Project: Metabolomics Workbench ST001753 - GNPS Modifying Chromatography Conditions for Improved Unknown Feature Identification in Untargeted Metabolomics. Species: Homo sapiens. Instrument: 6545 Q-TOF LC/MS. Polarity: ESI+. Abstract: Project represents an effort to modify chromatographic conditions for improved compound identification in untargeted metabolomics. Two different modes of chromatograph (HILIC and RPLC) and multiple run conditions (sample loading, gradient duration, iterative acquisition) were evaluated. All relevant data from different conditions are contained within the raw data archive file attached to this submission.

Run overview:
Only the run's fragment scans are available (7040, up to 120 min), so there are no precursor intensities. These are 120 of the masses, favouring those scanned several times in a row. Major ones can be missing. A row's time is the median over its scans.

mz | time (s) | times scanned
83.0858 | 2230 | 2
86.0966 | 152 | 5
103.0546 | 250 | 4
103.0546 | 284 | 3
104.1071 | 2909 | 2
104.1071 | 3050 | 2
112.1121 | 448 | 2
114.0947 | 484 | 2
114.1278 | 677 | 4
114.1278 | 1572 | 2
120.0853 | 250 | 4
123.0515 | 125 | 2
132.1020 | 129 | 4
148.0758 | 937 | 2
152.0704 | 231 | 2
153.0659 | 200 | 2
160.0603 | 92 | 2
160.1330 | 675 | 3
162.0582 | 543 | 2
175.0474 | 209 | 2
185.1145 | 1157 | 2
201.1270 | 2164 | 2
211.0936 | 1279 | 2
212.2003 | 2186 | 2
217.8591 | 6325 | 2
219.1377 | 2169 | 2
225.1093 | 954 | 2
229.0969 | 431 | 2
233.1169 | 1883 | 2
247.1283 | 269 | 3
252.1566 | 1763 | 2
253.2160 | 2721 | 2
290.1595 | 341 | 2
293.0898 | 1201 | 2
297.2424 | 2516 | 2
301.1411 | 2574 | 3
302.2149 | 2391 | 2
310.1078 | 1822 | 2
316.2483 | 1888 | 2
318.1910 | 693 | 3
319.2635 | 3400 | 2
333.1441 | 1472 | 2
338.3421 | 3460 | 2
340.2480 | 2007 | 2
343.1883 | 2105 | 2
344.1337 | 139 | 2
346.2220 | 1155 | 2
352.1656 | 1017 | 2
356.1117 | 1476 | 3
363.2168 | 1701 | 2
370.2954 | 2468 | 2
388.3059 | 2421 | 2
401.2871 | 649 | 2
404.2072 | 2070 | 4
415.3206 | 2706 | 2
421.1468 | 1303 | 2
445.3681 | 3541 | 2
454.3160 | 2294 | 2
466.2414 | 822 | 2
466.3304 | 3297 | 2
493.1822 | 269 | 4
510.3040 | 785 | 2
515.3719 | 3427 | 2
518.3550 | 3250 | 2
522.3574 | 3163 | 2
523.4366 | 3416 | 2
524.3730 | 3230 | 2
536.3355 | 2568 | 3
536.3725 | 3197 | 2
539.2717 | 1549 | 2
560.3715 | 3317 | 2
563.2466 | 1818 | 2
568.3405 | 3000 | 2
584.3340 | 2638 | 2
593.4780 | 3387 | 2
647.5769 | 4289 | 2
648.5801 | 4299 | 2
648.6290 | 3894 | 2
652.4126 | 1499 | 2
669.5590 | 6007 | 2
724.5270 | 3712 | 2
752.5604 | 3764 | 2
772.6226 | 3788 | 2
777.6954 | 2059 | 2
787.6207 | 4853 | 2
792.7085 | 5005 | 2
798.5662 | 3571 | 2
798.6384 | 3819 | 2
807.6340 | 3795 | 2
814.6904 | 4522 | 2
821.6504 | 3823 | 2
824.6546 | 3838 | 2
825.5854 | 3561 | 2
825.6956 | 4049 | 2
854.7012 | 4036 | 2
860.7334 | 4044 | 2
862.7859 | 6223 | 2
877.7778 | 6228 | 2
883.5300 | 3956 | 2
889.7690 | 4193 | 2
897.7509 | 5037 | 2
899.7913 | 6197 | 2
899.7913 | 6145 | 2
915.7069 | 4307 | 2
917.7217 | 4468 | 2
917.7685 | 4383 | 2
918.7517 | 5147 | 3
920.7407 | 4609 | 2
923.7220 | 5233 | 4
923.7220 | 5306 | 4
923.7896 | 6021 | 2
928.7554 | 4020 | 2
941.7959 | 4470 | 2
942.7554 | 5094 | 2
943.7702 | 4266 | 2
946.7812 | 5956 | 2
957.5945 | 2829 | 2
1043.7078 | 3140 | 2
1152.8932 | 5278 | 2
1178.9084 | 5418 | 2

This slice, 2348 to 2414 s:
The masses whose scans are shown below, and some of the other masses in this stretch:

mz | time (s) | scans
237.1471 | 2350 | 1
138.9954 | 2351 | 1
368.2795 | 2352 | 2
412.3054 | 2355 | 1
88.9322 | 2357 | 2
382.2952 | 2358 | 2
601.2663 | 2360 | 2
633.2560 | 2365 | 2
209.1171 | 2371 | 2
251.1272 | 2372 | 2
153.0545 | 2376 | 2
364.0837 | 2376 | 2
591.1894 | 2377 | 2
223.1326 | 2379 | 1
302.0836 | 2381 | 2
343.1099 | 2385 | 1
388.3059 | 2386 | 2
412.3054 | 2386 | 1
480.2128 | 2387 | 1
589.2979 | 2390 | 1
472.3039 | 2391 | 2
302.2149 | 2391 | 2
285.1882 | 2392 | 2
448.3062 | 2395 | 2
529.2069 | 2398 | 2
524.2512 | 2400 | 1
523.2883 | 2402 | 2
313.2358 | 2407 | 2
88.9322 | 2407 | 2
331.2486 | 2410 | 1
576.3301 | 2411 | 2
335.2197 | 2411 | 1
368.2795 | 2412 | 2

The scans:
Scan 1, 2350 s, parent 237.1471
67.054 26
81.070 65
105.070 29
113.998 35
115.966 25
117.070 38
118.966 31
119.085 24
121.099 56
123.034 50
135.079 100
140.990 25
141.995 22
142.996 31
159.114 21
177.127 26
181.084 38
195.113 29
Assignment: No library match. No formula scored well. Precursor loses C4H8 to 181.084, C2H4O2 to 177.127. Fragments with one fitting formula: 119.085 C9H11+, 117.070 C9H9+, 105.070 C8H9+, 81.070 C6H9+, 67.054 C5H7+.

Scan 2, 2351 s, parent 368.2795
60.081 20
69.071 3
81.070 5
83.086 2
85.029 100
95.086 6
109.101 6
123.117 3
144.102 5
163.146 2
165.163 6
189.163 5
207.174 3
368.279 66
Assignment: Fragments: 85.029 C4H5O2+, 60.081 C3H10N+. acylcarnitine; CAR 14:2; C21H37NO4; [M+H]+. Double-bond position and branching are not determined.

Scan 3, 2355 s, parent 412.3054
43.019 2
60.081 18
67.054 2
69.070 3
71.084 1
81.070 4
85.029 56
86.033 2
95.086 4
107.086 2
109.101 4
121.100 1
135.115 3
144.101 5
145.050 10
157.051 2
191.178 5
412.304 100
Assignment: Level 3: CAR 16:2;O | C23H41NO5 | [M+H]+. Only the carbons, unsaturation and extra oxygens of the chain are known.

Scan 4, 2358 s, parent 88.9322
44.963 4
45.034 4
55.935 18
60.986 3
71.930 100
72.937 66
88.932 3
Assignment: Likely inorganic or metal-containing ion. Confidence 0.80.

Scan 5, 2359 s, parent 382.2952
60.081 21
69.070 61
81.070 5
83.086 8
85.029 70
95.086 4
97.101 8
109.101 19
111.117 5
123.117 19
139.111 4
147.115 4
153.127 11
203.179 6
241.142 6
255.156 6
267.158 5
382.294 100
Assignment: Peaks explained: 85.029 C4H5O2+, 69.070 C5H9+, 60.081 C3H10N+. Level 3: related to CAR 18:2, with -C3H6 (-42.0470 Da). So [M+H]+ of C22H39NO4. Treat the relationship as a lead only.

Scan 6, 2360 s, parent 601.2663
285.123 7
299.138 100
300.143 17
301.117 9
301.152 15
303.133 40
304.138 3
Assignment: Ion formula C33H37N4O7+; adduct and structure open. Confidence 0.95. Class: Tetrapyrroles and derivatives.

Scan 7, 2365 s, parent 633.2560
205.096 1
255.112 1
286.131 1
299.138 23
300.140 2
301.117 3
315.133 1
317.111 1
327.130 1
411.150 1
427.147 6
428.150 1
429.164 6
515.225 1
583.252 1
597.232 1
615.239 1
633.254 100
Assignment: Ion formula probably C33H37N4O9+. Confidence 0.66.

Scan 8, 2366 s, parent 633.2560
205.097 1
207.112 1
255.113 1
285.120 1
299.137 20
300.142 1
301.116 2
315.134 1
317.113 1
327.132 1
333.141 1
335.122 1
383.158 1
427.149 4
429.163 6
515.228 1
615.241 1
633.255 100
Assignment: Peaks explained: 615.241 C33H35N4O8+, 429.163 C22H25N2O7+, 427.149 C22H23N2O7+, 327.132 C18H19N2O4+, 301.116 C16H17N2O4+, 299.137 C17H19N2O3+. Ion formula probably C33H37N4O9+. Confidence 0.66.

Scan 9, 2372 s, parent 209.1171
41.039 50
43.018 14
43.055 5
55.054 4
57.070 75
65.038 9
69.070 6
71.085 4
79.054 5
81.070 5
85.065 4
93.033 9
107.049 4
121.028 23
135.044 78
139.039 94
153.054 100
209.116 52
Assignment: Fragment formulas: 153.054 C8H9O3+, 139.039 C7H7O3+, 135.044 C8H7O2+. Ion formula C12H17O3+; adduct and structure open. Confidence 0.99.

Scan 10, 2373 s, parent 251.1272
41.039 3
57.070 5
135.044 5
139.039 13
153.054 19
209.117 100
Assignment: C14H19O4+; most likely C14H18O4 as [M+H]+. No structure assigned. Confidence 0.77.

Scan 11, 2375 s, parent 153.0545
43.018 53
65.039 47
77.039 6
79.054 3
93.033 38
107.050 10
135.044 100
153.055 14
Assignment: Ion formula C8H9O3+; adduct and structure open. Confidence 1.00.

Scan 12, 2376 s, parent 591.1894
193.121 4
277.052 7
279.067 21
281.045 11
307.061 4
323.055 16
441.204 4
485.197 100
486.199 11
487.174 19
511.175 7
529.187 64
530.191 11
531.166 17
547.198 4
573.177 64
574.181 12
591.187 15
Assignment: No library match. No formula scored well. Precursor loses H2O to 573.177, C2H4O2 to 531.166.

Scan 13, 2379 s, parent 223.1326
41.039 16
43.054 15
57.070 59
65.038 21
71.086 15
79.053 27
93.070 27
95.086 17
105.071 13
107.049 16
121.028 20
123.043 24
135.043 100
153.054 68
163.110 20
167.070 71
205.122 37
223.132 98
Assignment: Ion formula C13H19O3+; adduct and structure open. Confidence 0.99.

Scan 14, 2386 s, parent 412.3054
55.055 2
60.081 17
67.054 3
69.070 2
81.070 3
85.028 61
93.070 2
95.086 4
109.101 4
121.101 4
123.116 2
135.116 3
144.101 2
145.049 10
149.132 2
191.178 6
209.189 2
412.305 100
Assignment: [M+H]+ of CAR 16:2;O, C23H41NO5 (rule-based lipid annotation).

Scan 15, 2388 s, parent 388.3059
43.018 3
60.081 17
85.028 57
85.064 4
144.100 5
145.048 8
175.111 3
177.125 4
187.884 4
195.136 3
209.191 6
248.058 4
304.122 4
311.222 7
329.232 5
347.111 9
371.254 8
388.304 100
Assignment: CAR 14:0;O, C21H41NO5, [M+H]+; acylcarnitine by its class-specific fragments.

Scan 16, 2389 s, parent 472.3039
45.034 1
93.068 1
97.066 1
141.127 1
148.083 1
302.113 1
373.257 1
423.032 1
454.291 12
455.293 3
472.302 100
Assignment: Ion formula probably C26H43NNaO5+. Confidence 0.50.

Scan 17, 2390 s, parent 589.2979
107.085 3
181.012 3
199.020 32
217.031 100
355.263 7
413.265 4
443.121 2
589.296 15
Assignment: C30H46NaO10+; most likely C30H46O10 as [M+Na]+. No structure assigned. Confidence 0.84.

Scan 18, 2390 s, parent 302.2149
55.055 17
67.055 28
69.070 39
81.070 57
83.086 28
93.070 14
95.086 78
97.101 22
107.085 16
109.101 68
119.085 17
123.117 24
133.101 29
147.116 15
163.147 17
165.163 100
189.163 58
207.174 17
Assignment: Fragment formulas: 189.163 C14H21+, 165.163 C12H21+, 109.101 C8H13+, 95.086 C7H11+. Ion formula probably C16H32NO2S+. Confidence 0.81.

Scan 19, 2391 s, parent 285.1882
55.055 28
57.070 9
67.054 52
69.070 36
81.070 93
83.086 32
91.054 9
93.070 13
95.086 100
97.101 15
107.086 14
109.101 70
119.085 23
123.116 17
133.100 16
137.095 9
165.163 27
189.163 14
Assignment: Ion formula probably C16H29O2S+. Another ion of the same compound would help confirm this. Confidence 0.78.

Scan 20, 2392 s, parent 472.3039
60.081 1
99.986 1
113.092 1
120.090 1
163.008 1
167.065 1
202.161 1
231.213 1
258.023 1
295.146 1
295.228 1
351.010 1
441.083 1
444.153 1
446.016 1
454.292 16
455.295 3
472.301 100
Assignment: Ion formula probably C26H43NNaO5+. Confidence 0.54.

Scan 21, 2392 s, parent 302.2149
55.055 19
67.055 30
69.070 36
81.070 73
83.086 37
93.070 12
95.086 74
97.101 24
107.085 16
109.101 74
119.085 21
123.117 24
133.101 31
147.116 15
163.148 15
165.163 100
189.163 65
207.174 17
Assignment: Ion formula probably C16H32NO2S+. Confidence 0.81.

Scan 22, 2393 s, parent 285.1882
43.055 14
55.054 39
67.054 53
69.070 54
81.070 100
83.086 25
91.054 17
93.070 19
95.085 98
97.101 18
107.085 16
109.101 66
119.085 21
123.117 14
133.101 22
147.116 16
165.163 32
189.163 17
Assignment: Ion formula probably C16H29O2S+. Another ion of the same compound would help confirm this. Confidence 0.78.

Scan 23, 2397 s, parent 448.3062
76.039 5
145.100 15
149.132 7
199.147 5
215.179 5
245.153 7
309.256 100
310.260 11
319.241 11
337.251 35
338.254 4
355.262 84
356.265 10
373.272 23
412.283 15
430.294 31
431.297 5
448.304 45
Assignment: Assigned ions: 430.294 C26H40NO4+, 412.283 C26H38NO3+, 373.272 C24H37O3+, 355.262 C24H35O2+, 337.251 C24H33O+, 309.256 C23H33+. Ion formula C26H42NO5+; adduct and structure open. Confidence 1.00. Class: Steroids and steroid derivatives.

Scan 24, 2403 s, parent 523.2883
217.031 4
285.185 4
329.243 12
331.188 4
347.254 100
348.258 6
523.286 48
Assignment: Assigned ions: 347.254 C20H36NaO3+, 329.243 C20H34NaO2+, 217.031 C6H10NaO7+. C26H44NaO9+; most likely C26H44O9 as [M+Na]+. No structure assigned. Confidence 0.99.

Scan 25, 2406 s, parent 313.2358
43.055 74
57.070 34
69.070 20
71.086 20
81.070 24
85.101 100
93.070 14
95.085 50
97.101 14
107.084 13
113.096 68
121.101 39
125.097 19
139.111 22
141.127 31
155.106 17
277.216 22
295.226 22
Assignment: Ion formula C18H33O4+; adduct and structure open. Confidence 0.99.

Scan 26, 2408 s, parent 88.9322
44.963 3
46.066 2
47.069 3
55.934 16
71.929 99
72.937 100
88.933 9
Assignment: Likely inorganic or metal-containing ion. Confidence 0.80.

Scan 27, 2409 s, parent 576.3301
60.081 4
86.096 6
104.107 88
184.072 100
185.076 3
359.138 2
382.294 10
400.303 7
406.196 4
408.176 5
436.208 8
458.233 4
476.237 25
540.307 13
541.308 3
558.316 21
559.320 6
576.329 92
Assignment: Fragments: 476.237 C22H39NO8P+, 184.072 C5H15NO4P+, 104.107 C5H14NO+. A weak lead: LPC 20:4;O2, C28H50NO9P, [M+H]+. Confidence 0.63.

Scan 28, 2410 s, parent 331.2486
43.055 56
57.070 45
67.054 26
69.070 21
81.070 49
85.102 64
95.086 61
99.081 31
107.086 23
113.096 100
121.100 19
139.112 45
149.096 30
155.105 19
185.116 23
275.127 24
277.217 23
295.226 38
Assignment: Assigned product ions: 113.096 C7H13O+, 95.086 C7H11+, 85.102 C6H13+, 43.055 C3H7+. C18H35O5+; most likely C18H34O5 as [M+H]+. No structure assigned. Confidence 0.94. Class: Fatty Acyls.

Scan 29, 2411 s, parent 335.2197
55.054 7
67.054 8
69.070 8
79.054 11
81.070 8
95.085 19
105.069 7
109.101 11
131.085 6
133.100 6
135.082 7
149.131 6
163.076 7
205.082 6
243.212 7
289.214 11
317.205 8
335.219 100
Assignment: Peaks explained: 289.214 C17H30NaO2+, 95.085 C7H11+. Ion formula probably C18H32NaO4+. Confidence 0.54.

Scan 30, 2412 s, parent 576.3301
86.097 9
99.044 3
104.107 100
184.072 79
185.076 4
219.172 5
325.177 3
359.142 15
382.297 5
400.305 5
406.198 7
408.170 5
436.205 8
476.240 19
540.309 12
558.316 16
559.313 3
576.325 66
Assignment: A weak lead: LPC 20:4;O2, C28H50NO9P, [M+H]+. Confidence 0.63.

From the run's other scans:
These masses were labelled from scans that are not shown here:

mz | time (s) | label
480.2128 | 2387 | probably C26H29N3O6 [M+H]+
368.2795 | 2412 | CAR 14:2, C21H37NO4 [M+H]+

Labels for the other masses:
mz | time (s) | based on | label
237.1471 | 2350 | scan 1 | unassigned
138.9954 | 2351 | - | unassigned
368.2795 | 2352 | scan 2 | CAR 14:2, C21H37NO4 [M+H]+
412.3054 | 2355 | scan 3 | CAR 16:2;O, C23H41NO5 [M+H]+
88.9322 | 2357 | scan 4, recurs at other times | probably an inorganic or metal-containing ion (perhaps background, or a peak's tail)
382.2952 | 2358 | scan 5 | probably C22H39NO4 [M+H]+
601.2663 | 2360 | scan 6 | C33H37N4O7+
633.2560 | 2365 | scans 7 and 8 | tentatively C33H37N4O9+
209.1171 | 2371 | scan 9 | C12H17O3+
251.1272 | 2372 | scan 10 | probably C14H18O4 [M+H]+
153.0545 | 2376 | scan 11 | C8H9O3+
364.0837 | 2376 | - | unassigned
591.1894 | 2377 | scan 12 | unassigned
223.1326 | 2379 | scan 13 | C13H19O3+
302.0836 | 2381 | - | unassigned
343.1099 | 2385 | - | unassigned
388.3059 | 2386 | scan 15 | CAR 14:0;O, C21H41NO5 [M+H]+
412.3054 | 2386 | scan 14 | CAR 16:2;O, C23H41NO5 [M+H]+
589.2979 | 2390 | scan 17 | probably C30H46O10 [M+Na]+
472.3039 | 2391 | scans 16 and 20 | tentatively C26H43NNaO5+
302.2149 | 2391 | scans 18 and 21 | tentatively C16H32NO2S+
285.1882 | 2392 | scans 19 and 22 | tentatively C16H29O2S+
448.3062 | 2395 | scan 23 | C26H42NO5+
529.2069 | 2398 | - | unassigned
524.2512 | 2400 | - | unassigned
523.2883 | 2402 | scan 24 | probably C26H44O9 [M+Na]+
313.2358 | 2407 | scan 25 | C18H33O4+
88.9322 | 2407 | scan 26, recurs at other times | probably an inorganic or metal-containing ion (perhaps background, or a peak's tail)
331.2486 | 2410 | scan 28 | probably C18H34O5 [M+H]+
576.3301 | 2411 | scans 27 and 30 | tentatively LPC 20:4;O2, C28H50NO9P [M+H]+
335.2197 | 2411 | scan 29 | tentatively C18H32NaO4+